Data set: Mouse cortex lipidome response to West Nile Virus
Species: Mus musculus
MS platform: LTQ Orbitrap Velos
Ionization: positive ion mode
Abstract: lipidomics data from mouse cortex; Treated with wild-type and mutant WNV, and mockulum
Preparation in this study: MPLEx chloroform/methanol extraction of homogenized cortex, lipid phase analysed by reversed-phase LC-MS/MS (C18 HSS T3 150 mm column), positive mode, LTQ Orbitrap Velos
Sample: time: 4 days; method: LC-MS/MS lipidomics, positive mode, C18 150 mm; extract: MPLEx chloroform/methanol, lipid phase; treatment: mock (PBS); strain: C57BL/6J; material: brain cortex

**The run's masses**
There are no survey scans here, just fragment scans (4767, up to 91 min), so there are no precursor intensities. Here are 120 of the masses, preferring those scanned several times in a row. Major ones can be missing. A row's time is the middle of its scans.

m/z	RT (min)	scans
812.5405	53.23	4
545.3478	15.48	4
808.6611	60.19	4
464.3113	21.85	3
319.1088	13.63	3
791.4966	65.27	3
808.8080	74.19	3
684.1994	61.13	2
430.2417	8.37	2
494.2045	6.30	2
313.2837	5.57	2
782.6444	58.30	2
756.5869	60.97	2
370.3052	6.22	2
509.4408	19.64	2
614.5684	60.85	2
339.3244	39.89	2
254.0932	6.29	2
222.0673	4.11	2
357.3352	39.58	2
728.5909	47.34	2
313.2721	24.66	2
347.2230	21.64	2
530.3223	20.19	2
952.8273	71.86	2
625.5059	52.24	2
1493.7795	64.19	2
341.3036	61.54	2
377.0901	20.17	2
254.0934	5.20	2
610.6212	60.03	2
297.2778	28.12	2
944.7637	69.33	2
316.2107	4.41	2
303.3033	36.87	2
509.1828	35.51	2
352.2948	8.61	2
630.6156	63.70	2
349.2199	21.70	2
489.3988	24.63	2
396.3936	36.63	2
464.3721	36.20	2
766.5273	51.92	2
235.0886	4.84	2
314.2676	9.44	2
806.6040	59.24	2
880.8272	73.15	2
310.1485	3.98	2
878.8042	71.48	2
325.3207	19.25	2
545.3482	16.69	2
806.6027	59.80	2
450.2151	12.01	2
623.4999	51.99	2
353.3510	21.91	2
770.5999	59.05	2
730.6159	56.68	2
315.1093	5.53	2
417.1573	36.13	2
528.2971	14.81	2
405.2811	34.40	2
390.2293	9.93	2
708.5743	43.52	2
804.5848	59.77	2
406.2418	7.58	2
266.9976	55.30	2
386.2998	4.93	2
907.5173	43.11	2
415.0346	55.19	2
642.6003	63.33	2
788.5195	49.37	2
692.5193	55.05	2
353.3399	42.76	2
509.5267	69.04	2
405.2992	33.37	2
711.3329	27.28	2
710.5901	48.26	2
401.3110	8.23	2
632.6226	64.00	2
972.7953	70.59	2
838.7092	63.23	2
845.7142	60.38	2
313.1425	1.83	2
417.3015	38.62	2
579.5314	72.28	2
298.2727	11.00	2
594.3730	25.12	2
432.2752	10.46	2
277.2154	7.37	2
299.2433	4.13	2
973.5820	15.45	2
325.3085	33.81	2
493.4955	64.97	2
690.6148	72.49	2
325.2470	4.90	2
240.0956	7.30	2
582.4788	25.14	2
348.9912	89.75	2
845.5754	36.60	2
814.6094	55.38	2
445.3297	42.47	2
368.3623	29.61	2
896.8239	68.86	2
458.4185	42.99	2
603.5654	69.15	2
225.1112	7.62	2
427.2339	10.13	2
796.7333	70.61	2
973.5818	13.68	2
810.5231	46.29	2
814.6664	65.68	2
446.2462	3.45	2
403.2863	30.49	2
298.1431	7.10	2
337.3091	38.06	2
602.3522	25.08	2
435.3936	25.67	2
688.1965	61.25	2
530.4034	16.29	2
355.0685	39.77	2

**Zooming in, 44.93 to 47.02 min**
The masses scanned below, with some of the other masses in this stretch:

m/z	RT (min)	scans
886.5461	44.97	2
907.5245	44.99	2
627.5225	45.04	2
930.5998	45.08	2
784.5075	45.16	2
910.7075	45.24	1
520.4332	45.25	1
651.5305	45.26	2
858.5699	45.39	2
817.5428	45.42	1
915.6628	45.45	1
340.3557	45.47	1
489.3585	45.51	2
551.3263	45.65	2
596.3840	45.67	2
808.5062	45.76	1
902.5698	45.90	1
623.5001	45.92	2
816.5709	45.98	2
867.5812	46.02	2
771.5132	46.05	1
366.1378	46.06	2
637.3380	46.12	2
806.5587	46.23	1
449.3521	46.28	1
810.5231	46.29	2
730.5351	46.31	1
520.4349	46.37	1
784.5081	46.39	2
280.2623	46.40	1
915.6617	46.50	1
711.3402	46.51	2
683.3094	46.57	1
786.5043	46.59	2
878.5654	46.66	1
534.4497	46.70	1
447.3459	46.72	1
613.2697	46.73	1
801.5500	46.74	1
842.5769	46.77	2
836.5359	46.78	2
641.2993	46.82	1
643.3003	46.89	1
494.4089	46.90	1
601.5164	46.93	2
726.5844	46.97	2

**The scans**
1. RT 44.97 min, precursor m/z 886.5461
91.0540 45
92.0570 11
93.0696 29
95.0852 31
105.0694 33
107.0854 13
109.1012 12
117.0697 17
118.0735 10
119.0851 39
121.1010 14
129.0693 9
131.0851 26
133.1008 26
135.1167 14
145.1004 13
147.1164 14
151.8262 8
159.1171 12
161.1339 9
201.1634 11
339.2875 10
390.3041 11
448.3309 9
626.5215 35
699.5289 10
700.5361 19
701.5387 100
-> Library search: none. No formula scored well. Low-mass fragments fit 119.0851 C9H11+, 105.0694 C8H9+, 95.0852 C7H11+, 93.0696 C7H9+, 91.0540 C7H7+. Often a marker: 91.0540 (benzyl or tropylium); isomers are possible.

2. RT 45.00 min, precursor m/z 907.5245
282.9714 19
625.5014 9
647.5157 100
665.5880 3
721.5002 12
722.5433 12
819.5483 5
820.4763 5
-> C47H81NaO13P+; most likely C47H81O13P as [M+Na]+. No structure assigned. (p = 0.91) Likely class: Glycerophospholipids. This scan alone may not settle the call.

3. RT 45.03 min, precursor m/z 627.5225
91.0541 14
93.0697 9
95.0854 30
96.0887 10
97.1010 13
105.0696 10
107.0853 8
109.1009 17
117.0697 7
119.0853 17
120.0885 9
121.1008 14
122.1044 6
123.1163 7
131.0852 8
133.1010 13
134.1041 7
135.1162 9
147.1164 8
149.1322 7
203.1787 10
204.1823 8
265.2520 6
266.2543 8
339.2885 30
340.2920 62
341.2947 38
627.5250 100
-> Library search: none. No formula scored well. Low-mass fragments fit 121.1008 C9H13+, 119.0853 C9H11+, 109.1009 C8H13+, 95.0854 C7H11+, 91.0541 C7H7+. Often a marker: 91.0541 (benzyl or tropylium); isomers are possible.

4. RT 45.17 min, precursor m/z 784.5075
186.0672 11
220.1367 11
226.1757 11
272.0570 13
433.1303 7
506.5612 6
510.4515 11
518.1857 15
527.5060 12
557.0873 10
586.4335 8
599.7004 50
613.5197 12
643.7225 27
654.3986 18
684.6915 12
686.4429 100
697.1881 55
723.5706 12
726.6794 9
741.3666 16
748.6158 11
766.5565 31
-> Ion formula C42H75NO10P+; adduct and structure open. This scan alone may not settle the call.

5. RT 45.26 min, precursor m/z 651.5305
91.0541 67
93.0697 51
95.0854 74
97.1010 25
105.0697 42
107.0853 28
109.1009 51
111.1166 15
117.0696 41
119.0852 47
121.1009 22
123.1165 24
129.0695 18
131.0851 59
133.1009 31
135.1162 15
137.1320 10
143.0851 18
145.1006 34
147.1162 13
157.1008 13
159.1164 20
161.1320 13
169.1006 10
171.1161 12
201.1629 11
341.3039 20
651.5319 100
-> Fragments: 131.0851 C10H11+, 95.0854 C7H11+, 93.0697 C7H9+, 91.0541 C7H7+. C43H71O4+; most likely C43H72O5 as [M+H-H2O]+. No structure assigned. (p = 0.95) Likely class: Glycerolipids.

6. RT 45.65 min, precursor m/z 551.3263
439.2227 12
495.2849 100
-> Ion formula C34H48O4P+; adduct and structure open. This scan alone may not settle the call.

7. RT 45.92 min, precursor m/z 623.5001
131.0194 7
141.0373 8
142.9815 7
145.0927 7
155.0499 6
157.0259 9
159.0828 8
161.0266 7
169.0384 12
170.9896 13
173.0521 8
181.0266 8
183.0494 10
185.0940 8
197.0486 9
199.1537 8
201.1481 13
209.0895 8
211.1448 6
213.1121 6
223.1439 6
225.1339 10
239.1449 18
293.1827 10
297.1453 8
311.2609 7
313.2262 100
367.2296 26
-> Ion formula C41H67O4+; adduct and structure open. This scan alone may not settle the call. Some main peaks are unassigned, so the spectrum may be mixed.

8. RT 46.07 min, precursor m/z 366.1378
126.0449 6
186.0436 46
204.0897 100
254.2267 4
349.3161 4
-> Ion formula C14H24NO10+; adduct and structure open. This scan alone may not settle the call. Some main peaks are unassigned, so the spectrum may be mixed.

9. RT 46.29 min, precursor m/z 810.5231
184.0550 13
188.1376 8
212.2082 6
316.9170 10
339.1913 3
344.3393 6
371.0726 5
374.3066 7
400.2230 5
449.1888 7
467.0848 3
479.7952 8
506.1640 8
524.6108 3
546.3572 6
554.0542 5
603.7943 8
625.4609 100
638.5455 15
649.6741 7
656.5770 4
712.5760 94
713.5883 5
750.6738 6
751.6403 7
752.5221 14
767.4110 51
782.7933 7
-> Ion formula C44H77NO10P+; adduct and structure open. This scan alone may not settle the call.

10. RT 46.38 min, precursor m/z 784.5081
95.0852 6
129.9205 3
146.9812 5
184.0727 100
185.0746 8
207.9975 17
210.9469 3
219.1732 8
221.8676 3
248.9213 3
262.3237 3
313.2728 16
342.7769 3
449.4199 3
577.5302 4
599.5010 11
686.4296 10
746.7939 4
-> Fragment formulas: 599.5010 C39H67O4+, 313.2728 C19H37O3+, 184.0727 C5H15NO4P+. C42H75NO10P+; most likely C42H74NO10P as [M+H]+. No structure assigned. (p = 0.97) Likely class: Glycerophospholipids.

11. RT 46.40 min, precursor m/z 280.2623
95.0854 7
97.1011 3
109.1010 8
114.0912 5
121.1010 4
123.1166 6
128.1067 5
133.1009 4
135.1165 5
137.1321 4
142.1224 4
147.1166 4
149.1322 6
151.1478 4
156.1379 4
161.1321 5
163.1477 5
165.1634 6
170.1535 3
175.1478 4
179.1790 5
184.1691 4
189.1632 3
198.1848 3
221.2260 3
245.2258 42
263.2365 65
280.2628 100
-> Fragment formulas: 263.2365 C18H31O+, 245.2258 C18H29+. Ion formula C18H34NO+; adduct and structure open. (p = 1.00)

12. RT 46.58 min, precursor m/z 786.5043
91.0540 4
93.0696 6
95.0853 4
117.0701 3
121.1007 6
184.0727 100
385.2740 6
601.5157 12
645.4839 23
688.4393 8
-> Ion formula C45H73NO8P+; adduct and structure open. (p = 0.95)

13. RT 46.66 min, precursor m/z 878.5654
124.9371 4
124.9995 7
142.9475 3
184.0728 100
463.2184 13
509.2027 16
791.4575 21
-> Peaks explained: 184.0728 C5H15NO4P+, 124.9995 C2H6O4P+. [M+H]+ of PC 44:12, C52H80NO8P (rule-based lipid annotation).

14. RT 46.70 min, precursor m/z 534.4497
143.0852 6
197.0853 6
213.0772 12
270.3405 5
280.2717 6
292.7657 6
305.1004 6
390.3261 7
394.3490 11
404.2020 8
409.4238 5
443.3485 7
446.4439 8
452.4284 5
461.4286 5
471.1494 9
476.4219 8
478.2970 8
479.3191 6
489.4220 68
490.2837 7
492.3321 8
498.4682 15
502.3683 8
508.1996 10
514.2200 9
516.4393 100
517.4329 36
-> Fragments: 516.4393 C33H58NO3+, 143.0852 C11H11+. Ion formula probably C33H60NO4+.

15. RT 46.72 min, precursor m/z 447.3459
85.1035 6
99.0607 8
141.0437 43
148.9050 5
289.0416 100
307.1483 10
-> Ion formula probably C28H47O4+. This scan alone may not settle the call. Some main peaks are unassigned, so the spectrum may be mixed.

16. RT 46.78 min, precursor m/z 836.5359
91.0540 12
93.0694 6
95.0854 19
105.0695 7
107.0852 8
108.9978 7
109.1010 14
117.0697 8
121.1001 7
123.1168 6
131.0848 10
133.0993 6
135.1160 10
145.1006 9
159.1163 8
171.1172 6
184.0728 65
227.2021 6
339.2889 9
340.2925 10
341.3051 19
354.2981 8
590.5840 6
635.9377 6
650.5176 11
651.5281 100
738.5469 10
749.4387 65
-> Fragments: 749.4387 C41H66O10P+, 341.3051 C21H41O3+, 131.0848 C10H11+, 109.1010 C8H13+, 95.0854 C7H11+, 91.0540 C7H7+. Lipid: PS 40:6 (C46H78NO10P, [M+H]+).

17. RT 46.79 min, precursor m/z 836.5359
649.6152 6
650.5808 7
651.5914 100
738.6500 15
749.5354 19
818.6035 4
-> Ion formula probably C46H79NO10P+. This scan alone may not settle the call.

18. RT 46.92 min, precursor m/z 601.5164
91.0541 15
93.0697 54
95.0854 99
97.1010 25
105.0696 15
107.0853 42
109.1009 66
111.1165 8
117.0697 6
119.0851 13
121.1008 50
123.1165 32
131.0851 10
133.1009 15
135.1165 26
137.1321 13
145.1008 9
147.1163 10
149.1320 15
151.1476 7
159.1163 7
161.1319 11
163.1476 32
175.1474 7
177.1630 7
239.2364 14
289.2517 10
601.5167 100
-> Fragments: 121.1008 C9H13+, 109.1009 C8H13+, 95.0854 C7H11+, 93.0697 C7H9+. C39H69O4+; most likely C39H70O5 as [M+H-H2O]+. No structure assigned. (p = 0.96)

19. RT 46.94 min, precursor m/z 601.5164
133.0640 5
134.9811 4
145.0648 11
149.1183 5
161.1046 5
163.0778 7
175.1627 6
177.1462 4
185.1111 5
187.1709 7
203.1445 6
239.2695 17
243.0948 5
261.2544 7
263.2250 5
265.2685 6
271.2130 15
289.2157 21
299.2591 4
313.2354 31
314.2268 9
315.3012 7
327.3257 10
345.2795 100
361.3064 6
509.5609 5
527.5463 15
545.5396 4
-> Assigned ions: 345.2795 C23H37O2+, 327.3257 C21H43O2+, 313.2354 C18H33O4+, 289.2157 C19H29O2+, 145.0648 C10H9O+, 133.0640 C9H9O+. Ion formula C39H69O4+; adduct and structure open. (p = 0.92)

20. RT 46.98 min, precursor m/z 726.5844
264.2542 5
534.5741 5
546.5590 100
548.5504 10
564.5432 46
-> C42H80NO8+; most likely C42H81NO9 as [M+H-H2O]+. No structure assigned. (p = 0.72)

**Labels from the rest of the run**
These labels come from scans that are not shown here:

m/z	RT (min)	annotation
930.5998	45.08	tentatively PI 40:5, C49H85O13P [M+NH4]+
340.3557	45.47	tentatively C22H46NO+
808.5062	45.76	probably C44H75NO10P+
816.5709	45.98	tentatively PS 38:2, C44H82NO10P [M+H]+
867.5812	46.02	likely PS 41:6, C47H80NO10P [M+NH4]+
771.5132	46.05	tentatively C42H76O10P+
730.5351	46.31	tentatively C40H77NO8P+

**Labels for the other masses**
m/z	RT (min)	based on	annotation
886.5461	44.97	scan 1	unlabelled
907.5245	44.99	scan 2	probably C47H81O13P [M+Na]+
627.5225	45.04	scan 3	unlabelled
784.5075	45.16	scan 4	probably C42H75NO10P+
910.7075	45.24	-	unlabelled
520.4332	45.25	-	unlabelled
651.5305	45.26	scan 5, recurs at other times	probably C43H72O5 [M+H-H2O]+ (perhaps background, or a peak's tail)
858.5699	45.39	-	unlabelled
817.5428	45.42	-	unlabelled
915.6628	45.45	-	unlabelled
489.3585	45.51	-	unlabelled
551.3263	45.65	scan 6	probably C34H48O4P+
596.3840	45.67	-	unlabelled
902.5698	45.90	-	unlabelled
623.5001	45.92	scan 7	probably C41H67O4+ (the spectrum may be mixed)
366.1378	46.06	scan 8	probably C14H24NO10+ (the spectrum may be mixed)
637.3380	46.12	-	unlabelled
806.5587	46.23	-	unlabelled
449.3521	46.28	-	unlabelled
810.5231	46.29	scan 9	probably C44H77NO10P+
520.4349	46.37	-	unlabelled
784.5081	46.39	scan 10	probably C42H74NO10P [M+H]+
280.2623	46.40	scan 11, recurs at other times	C18H34NO+ (perhaps background, or a peak's tail)
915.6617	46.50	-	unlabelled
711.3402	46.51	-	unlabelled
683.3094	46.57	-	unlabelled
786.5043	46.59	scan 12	C45H73NO8P+
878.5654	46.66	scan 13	PC 44:12, C52H80NO8P [M+H]+
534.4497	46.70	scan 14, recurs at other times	tentatively C33H60NO4+ (perhaps background, or a peak's tail)
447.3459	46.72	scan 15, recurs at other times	tentatively C28H47O4+ (the spectrum may be mixed) (perhaps background, or a peak's tail)
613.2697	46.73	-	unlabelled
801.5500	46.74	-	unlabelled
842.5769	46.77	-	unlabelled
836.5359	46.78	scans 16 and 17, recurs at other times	PS 40:6, C46H78NO10P [M+H]+ (perhaps background, or a peak's tail)
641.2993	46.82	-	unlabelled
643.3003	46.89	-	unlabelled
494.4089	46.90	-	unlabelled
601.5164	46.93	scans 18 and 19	probably C39H70O5 [M+H-H2O]+
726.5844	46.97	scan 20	probably C42H81NO9 [M+H-H2O]+